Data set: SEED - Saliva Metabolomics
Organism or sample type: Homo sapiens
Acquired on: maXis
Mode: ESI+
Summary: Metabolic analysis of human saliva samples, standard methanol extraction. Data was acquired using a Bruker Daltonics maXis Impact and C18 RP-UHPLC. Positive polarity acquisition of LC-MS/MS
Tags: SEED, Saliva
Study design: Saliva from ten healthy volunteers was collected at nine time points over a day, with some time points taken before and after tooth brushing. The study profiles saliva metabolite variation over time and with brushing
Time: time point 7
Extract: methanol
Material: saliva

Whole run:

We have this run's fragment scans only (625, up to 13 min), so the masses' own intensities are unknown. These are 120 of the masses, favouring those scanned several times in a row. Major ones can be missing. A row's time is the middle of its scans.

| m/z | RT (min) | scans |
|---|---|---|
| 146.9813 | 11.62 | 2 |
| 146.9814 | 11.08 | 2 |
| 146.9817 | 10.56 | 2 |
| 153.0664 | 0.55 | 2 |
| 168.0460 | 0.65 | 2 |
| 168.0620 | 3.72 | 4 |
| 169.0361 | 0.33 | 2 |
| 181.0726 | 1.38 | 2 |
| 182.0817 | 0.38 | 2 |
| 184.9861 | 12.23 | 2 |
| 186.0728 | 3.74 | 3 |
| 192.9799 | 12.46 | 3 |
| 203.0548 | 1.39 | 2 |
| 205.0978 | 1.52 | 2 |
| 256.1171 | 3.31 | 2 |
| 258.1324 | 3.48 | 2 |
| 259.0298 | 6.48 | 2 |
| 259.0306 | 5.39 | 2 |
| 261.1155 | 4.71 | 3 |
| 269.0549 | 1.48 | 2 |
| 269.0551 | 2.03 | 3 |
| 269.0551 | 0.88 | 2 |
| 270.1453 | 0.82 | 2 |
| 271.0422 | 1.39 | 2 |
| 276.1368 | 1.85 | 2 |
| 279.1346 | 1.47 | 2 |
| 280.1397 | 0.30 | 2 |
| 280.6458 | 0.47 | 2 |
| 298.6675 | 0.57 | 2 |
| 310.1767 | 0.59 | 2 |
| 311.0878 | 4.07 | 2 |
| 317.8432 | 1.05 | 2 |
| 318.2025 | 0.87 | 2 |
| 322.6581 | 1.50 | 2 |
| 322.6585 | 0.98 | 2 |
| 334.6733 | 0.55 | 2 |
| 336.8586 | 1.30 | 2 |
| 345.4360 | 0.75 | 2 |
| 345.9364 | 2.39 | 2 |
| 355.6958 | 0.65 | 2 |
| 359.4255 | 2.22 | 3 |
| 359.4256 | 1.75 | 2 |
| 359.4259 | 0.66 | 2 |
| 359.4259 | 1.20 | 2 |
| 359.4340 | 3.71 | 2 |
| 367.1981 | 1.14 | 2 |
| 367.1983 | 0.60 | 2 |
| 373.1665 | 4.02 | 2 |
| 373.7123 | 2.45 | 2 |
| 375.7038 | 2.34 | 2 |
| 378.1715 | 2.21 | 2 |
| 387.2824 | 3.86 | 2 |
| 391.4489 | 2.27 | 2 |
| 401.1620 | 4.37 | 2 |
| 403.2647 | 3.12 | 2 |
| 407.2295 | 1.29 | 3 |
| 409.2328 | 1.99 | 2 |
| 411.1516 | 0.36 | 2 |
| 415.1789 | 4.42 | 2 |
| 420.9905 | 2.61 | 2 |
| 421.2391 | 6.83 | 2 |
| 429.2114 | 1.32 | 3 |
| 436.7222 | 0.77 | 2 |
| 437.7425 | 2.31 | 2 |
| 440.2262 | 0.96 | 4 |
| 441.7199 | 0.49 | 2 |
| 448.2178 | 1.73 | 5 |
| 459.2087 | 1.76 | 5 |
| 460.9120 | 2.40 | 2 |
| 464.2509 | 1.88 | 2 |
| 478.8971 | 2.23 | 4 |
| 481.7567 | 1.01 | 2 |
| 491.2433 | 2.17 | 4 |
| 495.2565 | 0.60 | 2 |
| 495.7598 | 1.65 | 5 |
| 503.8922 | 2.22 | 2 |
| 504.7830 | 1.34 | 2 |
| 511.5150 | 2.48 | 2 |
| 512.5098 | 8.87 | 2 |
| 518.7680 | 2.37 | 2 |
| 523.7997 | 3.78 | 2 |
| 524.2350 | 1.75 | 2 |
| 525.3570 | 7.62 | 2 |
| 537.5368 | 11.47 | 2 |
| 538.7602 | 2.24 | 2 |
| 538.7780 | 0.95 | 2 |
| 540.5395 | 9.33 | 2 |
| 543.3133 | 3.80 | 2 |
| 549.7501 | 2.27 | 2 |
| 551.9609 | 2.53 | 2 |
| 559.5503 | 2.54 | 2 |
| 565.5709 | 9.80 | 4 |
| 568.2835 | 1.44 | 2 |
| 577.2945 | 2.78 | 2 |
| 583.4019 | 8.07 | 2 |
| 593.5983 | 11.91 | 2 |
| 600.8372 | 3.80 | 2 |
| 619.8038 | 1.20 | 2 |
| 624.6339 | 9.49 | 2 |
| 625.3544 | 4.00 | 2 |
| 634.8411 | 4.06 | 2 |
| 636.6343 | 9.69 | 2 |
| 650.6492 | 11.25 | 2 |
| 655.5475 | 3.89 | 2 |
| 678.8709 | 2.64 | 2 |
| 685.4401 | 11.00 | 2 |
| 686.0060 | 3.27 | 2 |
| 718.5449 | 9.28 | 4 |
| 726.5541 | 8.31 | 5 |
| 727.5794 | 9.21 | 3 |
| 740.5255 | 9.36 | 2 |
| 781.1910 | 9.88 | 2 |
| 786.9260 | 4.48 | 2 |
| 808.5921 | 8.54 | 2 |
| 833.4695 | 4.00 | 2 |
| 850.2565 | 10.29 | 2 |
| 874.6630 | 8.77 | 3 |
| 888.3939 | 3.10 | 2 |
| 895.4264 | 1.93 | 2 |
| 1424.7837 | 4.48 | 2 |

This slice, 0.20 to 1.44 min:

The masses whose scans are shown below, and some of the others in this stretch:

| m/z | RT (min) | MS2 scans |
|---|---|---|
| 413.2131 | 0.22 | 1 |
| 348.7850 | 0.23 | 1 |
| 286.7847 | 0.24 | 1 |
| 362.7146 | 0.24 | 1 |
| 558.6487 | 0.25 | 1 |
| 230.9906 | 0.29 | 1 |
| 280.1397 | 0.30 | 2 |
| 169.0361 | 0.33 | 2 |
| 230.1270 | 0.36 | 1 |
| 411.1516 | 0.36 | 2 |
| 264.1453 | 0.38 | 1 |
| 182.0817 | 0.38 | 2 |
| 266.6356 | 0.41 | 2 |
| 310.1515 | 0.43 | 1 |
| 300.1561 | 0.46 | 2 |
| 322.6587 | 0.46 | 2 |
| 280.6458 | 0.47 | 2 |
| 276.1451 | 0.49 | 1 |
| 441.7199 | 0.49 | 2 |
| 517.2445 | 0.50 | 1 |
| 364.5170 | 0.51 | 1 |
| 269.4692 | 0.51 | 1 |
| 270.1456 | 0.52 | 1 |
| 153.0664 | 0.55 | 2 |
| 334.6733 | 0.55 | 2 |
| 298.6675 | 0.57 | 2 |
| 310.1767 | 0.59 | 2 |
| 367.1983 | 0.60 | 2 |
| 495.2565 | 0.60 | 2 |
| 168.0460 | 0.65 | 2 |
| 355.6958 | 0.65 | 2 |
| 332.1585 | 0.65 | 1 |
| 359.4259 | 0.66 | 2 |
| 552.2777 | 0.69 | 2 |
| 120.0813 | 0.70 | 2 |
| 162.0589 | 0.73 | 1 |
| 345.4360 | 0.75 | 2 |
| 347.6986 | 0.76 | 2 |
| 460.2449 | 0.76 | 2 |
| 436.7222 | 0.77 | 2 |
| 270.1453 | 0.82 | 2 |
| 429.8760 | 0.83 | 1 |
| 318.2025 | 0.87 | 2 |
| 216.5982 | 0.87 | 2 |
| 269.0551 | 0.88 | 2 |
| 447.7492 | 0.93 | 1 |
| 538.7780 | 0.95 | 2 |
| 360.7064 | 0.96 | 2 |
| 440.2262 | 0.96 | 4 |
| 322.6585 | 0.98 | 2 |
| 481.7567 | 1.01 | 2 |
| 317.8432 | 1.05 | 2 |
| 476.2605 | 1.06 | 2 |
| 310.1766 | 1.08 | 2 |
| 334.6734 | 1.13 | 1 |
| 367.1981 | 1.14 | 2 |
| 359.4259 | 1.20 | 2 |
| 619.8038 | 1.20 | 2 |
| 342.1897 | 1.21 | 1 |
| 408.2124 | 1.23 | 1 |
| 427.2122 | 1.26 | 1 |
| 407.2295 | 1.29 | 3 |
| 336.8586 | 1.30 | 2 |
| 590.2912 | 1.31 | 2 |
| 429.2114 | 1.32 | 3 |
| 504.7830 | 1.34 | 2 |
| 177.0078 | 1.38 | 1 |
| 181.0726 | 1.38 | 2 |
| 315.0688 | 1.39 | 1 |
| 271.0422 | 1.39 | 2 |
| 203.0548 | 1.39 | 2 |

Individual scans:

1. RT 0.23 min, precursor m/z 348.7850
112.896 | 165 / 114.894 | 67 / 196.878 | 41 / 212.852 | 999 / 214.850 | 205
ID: Likely inorganic or metal-containing ion.

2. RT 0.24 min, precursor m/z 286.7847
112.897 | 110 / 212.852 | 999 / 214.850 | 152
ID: Likely inorganic or metal-containing ion.

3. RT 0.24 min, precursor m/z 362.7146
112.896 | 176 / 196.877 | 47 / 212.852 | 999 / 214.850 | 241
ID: Likely inorganic or metal-containing ion.

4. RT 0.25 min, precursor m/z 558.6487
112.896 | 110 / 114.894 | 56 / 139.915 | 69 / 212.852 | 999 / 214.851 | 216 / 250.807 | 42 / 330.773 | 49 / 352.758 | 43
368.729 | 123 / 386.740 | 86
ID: Likely inorganic or metal-containing ion.

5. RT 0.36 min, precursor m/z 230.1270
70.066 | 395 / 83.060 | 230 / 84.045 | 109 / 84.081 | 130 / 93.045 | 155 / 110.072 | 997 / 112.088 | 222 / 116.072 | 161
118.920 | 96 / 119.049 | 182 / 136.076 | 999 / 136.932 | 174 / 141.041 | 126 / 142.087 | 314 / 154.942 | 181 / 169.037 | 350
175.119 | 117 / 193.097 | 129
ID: Fragments with one fitting formula: 84.081 C5H10N+, 84.045 C4H6NO+, 70.066 C4H8N+. Possible markers: 70.066 (proline immonium). No confident formula. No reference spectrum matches.

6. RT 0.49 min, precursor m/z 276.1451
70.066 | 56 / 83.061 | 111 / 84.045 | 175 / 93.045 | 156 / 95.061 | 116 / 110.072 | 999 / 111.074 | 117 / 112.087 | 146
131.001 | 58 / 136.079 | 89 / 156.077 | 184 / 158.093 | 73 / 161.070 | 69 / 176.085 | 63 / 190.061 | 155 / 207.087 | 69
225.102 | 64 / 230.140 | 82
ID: Ion formula probably C12H22NO6+. A better scan would help confirm this.
Peak assignments:
- 230.140 C11H20NO4+ (loss of CH2O2)
- 207.087 C8H15O6+ (loss of C4H7N)
- 84.045 C4H6NO+ (loss of C8H16O5)
- 70.066 C4H8N+

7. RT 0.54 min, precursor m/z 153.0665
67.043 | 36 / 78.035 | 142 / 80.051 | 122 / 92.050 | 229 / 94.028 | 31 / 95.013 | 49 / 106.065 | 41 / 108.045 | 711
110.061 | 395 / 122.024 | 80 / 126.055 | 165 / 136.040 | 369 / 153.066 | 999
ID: Level 3: C7H8N2O2 | [M+H]+ | N1-Methyl-2-pyridone-5-carboxamide or isomer | Cn1cc(C(=N)O)ccc1=O. Class: Pyridines and derivatives.
Peak assignments:
- 153.066 C7H9N2O2+ precursor
- 136.040 C7H6NO2+ (loss of NH3)
- 122.024 C6H4NO2+ (loss of CH5N)
- 110.061 C6H8NO+ (loss of HNCO)
- 108.045 C6H6NO+ (loss of CH3NO)
- 94.028 C5H4NO+ (loss of C2H5NO)
- 92.050 C6H6N+ (loss of CH3NO2)
- 80.051 C5H6N+ (loss of C2H3NO2)
- 78.035 C5H4N+ (loss of C2H5NO2)

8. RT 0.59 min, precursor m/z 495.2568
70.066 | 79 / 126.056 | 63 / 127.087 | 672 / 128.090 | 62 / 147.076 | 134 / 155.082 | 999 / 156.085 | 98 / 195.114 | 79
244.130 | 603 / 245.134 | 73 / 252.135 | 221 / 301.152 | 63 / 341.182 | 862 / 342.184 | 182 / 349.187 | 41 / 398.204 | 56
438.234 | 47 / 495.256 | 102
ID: Ion C22H35N6O7+, likely [M+H]+ of C22H34N6O7; structure open. Class: Polypeptides.
Peak assignments:
- 495.256 C22H35N6O7+ precursor
- 438.234 C20H32N5O6+ (loss of C2H3NO)
- 398.204 C17H28N5O6+ (loss of C5H7NO)
- 301.152 C12H21N4O5+ (loss of C10H14N2O2)
- 252.135 C12H18N3O3+
- 244.130 C10H18N3O4+
- 195.114 C10H15N2O2+
- 155.082 C7H11N2O2+
- 147.076 C5H11N2O3+
- 127.087 C6H11N2O+
- 126.056 C6H8NO2+
- 70.066 C4H8N+
Ranked candidates for C22H34N6O7 [M+H]+:
- NCC(=O)N1CCCC1C(=O)N1CCCC1C(=O)N1CCCC1C(=O)NC(CCC(N)=O)C(=O)O (in silico): 23%
- none of these: 77%

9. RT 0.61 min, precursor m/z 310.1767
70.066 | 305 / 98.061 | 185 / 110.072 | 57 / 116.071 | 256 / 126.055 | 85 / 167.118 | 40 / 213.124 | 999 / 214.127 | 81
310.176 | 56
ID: Likely Pro-Pro-Pro, O=C(O)C1CCCN1C(=O)C1CCCN1C(=O)C1CCCN1 or a close isomer (C15H23N3O4, [M+H]+). Class: Polypeptides.
Peak assignments:
- 310.176 C15H24N3O4+ precursor
- 213.124 C10H17N2O3+ (loss of C5H7NO)
- 167.118 C9H15N2O+ (loss of C6H9NO3)
- 126.055 C6H8NO2+ (loss of C9H16N2O2)
- 116.071 C5H10NO2+ (loss of C10H14N2O2)
- 110.072 C5H8N3+
- 98.061 C5H8NO+
- 70.066 C4H8N+

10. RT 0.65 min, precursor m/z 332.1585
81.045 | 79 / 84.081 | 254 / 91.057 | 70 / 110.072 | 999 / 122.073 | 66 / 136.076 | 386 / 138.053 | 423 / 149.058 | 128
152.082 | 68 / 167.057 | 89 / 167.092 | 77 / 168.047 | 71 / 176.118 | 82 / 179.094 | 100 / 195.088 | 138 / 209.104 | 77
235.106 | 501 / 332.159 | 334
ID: Appears at about the same time as scan 9, and the two masses fit one molecule, C15H23N3O4, as [M+H]+ there and [M+Na]+ here. The ion is then C15H23N3NaO4+.
Peak assignments:
- 332.159 C15H23N3NaO4+ precursor
- 235.106 C10H16N2NaO3+ (loss of C5H7NO)
- 176.118 C10H14N3+ (loss of C5H9NaO4)
- 152.082 C7H10N3O+ (loss of C8H13NaO3)
- 149.058 C7H10NaO2+ (loss of C8H13N3O2)
- 136.076 C8H10NO+ (loss of C7H13N2NaO3)
- 122.073 C6H8N3+
- 110.072 C5H8N3+
- 84.081 C5H10N+
- 81.045 C4H5N2+

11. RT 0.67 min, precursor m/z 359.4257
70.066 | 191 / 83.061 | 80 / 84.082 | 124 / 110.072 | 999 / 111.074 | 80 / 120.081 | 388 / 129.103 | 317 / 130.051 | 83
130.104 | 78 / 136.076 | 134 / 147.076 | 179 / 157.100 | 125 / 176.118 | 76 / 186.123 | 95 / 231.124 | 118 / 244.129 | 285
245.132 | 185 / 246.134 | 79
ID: Fragments with one fitting formula: 130.051 C5H8NO3+, 120.081 C8H10N+, 84.082 C5H10N+, 83.061 C4H7N2+, 70.066 C4H8N+. Possible markers: 120.081 (phenylalanine immonium), 70.066 (proline immonium). No confident formula. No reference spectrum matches.

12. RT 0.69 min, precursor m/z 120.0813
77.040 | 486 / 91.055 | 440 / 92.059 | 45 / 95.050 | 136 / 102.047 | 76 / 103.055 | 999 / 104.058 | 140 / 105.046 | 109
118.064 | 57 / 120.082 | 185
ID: The ion is C8H10N+.
Peak assignments:
- 120.082 C8H10N+ precursor
- 103.055 C8H7+ (loss of NH3)
- 91.055 C7H7+ (loss of CH3N)
- 77.040 C6H5+ (loss of C2H5N)

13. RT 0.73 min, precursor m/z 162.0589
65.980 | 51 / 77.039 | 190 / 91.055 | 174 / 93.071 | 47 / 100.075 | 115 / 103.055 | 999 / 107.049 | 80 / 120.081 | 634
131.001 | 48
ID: No confident formula. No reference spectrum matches.

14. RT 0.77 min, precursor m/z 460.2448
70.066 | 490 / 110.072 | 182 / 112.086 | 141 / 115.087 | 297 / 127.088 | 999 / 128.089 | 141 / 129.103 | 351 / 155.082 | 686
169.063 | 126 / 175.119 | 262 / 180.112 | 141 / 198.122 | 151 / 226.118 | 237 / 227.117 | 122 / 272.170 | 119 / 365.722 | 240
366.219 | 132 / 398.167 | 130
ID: Fragments with one fitting formula: 115.087 C5H11N2O+, 70.066 C4H8N+. Possible markers: 70.066 (proline immonium). Formula candidates: C24H34N3O6+ 0.16. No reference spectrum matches.

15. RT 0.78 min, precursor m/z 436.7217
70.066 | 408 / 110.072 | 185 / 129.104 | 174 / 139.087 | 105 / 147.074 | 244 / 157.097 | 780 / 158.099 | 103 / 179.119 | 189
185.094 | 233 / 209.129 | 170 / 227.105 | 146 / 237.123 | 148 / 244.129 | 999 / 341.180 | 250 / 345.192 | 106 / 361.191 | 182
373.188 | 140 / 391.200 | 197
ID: Fragments with one fitting formula: 129.104 C6H13N2O+, 70.066 C4H8N+. Possible markers: 70.066 (proline immonium). No confident formula. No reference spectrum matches.

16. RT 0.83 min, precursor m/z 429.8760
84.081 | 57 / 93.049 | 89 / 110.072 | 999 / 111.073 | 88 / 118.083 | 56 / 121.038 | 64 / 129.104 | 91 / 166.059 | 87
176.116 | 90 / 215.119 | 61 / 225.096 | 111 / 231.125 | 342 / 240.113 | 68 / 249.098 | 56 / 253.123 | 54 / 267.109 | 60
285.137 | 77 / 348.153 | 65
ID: Fragments with one fitting formula: 129.104 C6H13N2O+, 84.081 C5H10N+. No confident formula. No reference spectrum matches.

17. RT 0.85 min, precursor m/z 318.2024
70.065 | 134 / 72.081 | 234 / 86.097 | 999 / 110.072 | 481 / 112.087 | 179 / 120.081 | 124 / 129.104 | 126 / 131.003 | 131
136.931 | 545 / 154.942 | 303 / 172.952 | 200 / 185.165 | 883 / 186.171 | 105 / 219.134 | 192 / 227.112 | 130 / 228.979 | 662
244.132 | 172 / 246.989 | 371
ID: Ion C14H28N3O5+, likely [M+H]+ of C14H27N3O5; structure open.
Peak assignments:
- 219.134 C9H19N2O4+ (loss of C5H9NO)
- 185.165 C10H21N2O+ (loss of C4H7NO4)
- 129.104 C6H13N2O+ (loss of C8H15NO4)
- 120.081 C8H10N+
- 112.087 C5H10N3+
- 110.072 C5H8N3+
- 86.097 C5H12N+
- 72.081 C4H10N+
- 70.065 C4H8N+

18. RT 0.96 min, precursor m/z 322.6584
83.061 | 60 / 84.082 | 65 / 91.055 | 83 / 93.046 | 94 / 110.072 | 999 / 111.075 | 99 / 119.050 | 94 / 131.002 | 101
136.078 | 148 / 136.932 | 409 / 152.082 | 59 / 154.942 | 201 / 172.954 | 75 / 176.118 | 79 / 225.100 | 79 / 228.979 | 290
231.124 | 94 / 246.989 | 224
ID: Fragments with one fitting formula: 91.055 C7H7+, 84.082 C5H10N+, 83.061 C4H7N2+. No confident formula. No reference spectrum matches.

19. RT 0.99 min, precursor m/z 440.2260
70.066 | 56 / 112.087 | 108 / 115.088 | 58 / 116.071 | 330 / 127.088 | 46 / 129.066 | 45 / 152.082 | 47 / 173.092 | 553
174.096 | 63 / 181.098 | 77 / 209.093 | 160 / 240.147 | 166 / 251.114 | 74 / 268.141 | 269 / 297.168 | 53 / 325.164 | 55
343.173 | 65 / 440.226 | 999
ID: Ion C18H30N7O6+, likely [M+H]+ of C18H29N7O6; structure open. Class: Polypeptides.
Peak assignments:
- 440.226 C18H30N7O6+ precursor
- 343.173 C13H23N6O5+ (loss of C5H7NO)
- 268.141 C11H18N5O3+ (loss of C7H12N2O3)
- 251.114 C11H15N4O3+ (loss of C7H15N3O3)
- 209.093 C10H13N2O3+
- 181.098 C9H13N2O2+
- 173.092 C7H13N2O3+
- 152.082 C7H10N3O+
- 129.066 C5H9N2O2+
- 127.088 C6H11N2O+
- 116.071 C5H10NO2+
- 115.088 C5H11N2O+
- 112.087 C5H10N3+
- 70.066 C4H8N+
Ranked candidates for C18H29N7O6 [M+H]+:
- N=C(N)NCCCC(NC(=O)C1CCC(=O)N1)C(=O)NCC(=O)N1CCCC1C(=O)O (in silico): 21%
- none of these: 79%

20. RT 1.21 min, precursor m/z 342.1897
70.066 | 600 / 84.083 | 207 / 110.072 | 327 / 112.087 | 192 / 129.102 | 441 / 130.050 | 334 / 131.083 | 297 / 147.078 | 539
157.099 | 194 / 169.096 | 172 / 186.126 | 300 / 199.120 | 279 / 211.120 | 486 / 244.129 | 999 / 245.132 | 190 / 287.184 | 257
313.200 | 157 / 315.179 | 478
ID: Neutral losses: HCN to 315.179. Fragments with one fitting formula: 130.050 C5H8NO3+, 84.083 C5H10N+, 70.066 C4H8N+. Possible markers: 84.083 (lysine or pipecolate immonium), 70.066 (proline immonium). No confident formula. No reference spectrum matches.

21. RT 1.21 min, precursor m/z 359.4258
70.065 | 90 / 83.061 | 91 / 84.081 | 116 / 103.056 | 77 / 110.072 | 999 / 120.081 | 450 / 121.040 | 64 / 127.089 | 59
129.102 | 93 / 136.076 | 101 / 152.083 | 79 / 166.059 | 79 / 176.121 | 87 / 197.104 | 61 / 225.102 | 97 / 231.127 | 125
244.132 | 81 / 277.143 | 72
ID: Fragments with one fitting formula: 120.081 C8H10N+, 103.056 C8H7+, 84.081 C5H10N+, 83.061 C4H7N2+, 70.065 C4H8N+. Possible markers: 120.081 (phenylalanine immonium). No confident formula. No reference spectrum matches.

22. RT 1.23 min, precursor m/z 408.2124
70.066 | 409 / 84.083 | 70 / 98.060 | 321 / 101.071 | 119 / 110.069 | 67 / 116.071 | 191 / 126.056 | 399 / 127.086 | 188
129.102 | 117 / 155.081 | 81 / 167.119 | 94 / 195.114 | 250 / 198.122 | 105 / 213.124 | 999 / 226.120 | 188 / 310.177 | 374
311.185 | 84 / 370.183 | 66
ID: Fragments with one fitting formula: 116.071 C5H10NO2+, 101.071 C4H9N2O+, 70.066 C4H8N+. Possible markers: 70.066 (proline immonium). Formula candidates: C20H30N3O6+ 0.14. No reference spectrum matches.

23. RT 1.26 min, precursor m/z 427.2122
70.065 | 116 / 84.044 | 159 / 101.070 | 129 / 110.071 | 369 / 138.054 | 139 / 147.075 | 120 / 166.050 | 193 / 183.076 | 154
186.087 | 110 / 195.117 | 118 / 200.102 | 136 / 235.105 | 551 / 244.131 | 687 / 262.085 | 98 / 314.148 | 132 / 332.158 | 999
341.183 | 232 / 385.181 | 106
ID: Fragments with one fitting formula: 101.070 C4H9N2O+, 70.065 C4H8N+. No confident formula. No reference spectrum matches.

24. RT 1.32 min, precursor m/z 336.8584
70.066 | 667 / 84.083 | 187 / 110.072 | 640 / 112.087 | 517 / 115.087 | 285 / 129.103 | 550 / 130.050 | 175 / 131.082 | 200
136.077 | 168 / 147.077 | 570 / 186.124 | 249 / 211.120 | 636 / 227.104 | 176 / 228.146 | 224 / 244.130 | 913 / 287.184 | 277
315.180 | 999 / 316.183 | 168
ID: Fragments with one fitting formula: 115.087 C5H11N2O+, 84.083 C5H10N+, 70.066 C4H8N+. Possible markers: 84.083 (lysine or pipecolate immonium), 70.066 (proline immonium). No confident formula. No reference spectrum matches.

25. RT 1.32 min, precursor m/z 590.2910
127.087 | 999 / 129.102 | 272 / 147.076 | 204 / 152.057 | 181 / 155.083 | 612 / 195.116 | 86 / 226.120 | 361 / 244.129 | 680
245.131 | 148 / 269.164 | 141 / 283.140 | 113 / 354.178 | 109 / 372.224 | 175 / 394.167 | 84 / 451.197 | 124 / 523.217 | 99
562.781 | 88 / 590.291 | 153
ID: Fragments with one fitting formula: 147.076 C5H11N2O3+. No confident formula. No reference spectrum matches.

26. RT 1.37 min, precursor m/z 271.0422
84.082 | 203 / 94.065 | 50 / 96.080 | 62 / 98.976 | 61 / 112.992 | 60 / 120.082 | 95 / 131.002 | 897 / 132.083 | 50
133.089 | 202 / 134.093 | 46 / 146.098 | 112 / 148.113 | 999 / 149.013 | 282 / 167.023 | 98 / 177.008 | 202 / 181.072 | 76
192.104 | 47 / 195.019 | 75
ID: Fragments with one fitting formula: 120.082 C8H10N+. No confident formula. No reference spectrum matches.

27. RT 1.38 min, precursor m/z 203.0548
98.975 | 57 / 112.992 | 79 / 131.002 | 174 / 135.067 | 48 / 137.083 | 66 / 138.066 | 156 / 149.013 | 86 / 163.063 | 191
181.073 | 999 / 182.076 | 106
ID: The ion is C7H8N4NaO2+. This ion alone may not settle the call. Much of the strong signal is not assigned to this ion.

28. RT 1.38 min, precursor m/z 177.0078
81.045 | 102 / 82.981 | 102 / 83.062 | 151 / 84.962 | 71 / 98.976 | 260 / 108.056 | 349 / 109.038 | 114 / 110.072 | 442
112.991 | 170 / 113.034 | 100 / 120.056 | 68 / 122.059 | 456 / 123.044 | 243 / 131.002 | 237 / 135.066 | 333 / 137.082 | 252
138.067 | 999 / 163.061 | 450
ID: Neutral losses: CH2O2 to 131.002. Fragments with one fitting formula: 113.034 C4H5N2O2+, 81.045 C4H5N2+. No confident formula. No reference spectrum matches.

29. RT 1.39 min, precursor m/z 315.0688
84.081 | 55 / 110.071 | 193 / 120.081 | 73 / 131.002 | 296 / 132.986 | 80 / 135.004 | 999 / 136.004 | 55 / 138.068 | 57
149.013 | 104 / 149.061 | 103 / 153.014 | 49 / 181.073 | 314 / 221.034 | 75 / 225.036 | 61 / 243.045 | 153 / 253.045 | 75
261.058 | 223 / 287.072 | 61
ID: Neutral losses: C6H12O6 to 135.004. Fragments with one fitting formula: 84.081 C5H10N+. Formula candidates: C12H16ClN4O2S+ 0.11. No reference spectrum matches.

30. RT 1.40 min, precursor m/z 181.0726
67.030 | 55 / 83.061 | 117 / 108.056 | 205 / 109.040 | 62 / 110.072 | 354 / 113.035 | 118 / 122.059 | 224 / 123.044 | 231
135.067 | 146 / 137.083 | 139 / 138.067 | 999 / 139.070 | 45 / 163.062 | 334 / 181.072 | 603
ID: Neutral formula C7H8N4O2 ([M+H]+); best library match Theobromine, SMILES Cn1c(=O)[nH]c(=O)c2c1ncn2C. Belongs to Organoheterocyclic compounds / Imidazopyrimidines.
Peak assignments:
- 181.072 C7H9N4O2+ precursor
- 163.062 C7H7N4O+ (loss of H2O)
- 138.067 C6H8N3O+ (loss of HNCO)
- 137.083 C6H9N4+ (loss of CO2)
- 135.067 C6H7N4+ (loss of CH2O2)
- 113.035 C4H5N2O2+ (loss of C3H4N2)
- 110.072 C5H8N3+ (loss of C2HNO2)
- 109.040 C5H5N2O+ (loss of C2H4N2O)
- 108.056 C5H6N3+ (loss of C2H3NO2)
- 83.061 C4H7N2+ (loss of C3H2N2O2)
- 67.030 C3H3N2+ (loss of C4H6N2O2)

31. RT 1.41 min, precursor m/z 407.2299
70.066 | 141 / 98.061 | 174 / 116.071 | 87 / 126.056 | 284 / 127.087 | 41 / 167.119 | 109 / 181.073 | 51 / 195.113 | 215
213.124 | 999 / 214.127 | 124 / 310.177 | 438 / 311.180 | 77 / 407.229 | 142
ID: Ion C20H31N4O5+, likely [M+H]+ of C20H30N4O5; structure open.
Peak assignments:
- 407.229 C20H31N4O5+ precursor
- 310.177 C15H24N3O4+ (loss of C5H7NO)
- 213.124 C10H17N2O3+ (loss of C10H14N2O2)
- 195.113 C10H15N2O2+
- 181.073 C7H9N4O2+
- 167.119 C9H15N2O+
- 127.087 C6H11N2O+
- 126.056 C6H8NO2+
- 116.071 C5H10NO2+
- 98.061 C5H8NO+
- 70.066 C4H8N+
Ranked candidates for C20H30N4O5 [M+H]+:
- O=C(O)C1CCCN1C(=O)C1CCCN1C(=O)C1CCCN1C(=O)C1CCCN1 (in silico): 22%
- O=C(OC(=O)C1CCCN1C(=O)C1CCCN1)C1CCCN1C(=O)C1CCCN1: 4%
- none of these: 74%

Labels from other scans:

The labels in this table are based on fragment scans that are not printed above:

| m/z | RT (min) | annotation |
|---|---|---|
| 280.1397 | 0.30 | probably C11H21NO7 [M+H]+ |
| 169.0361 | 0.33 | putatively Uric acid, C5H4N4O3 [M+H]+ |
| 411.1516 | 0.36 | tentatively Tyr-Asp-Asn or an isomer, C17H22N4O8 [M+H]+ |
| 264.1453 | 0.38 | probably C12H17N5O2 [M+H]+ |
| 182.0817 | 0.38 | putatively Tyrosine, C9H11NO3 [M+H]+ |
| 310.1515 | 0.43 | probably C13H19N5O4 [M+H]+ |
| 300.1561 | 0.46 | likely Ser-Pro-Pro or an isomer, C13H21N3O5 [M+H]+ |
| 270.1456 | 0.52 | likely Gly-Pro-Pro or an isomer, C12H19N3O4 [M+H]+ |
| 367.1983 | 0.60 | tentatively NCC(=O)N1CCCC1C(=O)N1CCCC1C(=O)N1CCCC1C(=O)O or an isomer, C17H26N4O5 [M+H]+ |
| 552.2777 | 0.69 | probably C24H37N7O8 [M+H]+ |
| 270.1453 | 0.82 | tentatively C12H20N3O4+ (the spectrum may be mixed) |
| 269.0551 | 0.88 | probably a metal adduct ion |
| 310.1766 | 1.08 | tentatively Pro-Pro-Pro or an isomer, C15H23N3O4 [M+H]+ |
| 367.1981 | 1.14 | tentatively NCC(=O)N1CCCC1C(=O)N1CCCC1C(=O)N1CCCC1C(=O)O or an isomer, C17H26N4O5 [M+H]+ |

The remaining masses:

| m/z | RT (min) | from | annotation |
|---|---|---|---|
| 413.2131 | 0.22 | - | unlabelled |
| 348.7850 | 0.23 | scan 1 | probably an inorganic or metal-containing ion |
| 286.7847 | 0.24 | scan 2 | probably an inorganic or metal-containing ion |
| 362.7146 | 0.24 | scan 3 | probably an inorganic or metal-containing ion |
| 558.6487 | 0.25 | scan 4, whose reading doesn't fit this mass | unlabelled |
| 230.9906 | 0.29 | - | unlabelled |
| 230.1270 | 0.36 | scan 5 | unlabelled |
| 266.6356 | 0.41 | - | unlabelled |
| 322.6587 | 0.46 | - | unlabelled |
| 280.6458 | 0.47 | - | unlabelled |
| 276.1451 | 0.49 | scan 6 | tentatively C12H22NO6+ |
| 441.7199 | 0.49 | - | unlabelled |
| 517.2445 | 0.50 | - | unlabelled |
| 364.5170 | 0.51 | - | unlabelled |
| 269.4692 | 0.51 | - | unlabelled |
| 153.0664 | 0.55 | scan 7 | tentatively N1-Methyl-2-pyridone-5-carboxamide or an isomer, C7H8N2O2 [M+H]+ |
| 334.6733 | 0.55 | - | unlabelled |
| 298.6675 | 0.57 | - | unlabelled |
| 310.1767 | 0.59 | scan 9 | likely Pro-Pro-Pro or an isomer, C15H23N3O4 [M+H]+ |
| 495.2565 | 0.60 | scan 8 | probably C22H34N6O7 [M+H]+ |
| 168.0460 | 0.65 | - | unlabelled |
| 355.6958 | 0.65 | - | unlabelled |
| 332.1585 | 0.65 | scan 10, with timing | probably [M+Na]+ of the molecule that gives 310.1767 (likely Pro-Pro-Pro or an isomer) |
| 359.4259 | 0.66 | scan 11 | unlabelled |
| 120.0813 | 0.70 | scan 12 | C8H10N+ |
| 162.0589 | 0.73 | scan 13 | unlabelled |
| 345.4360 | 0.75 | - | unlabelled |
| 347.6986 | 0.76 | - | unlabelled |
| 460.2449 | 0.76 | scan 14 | unlabelled |
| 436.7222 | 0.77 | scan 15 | unlabelled |
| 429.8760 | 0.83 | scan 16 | unlabelled |
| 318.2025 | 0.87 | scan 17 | probably C14H27N3O5 [M+H]+ |
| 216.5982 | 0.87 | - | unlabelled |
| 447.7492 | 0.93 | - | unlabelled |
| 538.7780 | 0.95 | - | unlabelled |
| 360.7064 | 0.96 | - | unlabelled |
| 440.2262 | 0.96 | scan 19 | probably C18H29N7O6 [M+H]+ |
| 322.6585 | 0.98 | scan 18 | unlabelled |
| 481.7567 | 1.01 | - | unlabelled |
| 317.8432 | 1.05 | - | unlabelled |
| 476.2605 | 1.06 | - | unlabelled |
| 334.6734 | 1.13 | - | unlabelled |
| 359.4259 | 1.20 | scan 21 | unlabelled |
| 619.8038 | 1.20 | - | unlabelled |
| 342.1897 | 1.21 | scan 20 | unlabelled |
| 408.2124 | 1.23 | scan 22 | unlabelled |
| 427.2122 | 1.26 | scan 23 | unlabelled |
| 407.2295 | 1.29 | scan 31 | probably C20H30N4O5 [M+H]+ |
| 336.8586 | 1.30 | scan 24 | unlabelled |
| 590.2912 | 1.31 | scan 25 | unlabelled |
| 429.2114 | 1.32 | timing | probably [M+Na]+ of the molecule that gives 407.2295 (C20H30N4O5) |
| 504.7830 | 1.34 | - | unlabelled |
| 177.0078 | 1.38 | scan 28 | unlabelled |
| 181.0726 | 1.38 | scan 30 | putatively Theobromine, C7H8N4O2 [M+H]+ |
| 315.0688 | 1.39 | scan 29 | unlabelled |
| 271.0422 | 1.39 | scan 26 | unlabelled |
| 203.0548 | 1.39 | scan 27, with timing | probably [M+Na]+ of the molecule that gives 181.0726 (putatively Theobromine) |

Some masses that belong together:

- At 0.59 min, 2 masses probably come from one molecule, likely Pro-Pro-Pro or an isomer (C15H23N3O4): 310.1767 [M+H]+ and 332.1585 [M+Na]+.
- At 1.29 min, 2 masses probably come from one molecule, C20H30N4O5: 407.2295 [M+H]+ and 429.2114 [M+Na]+.
- At 1.38 min, 2 masses probably come from one molecule, putatively Theobromine (C7H8N4O2): 181.0726 [M+H]+ and 203.0548 [M+Na]+.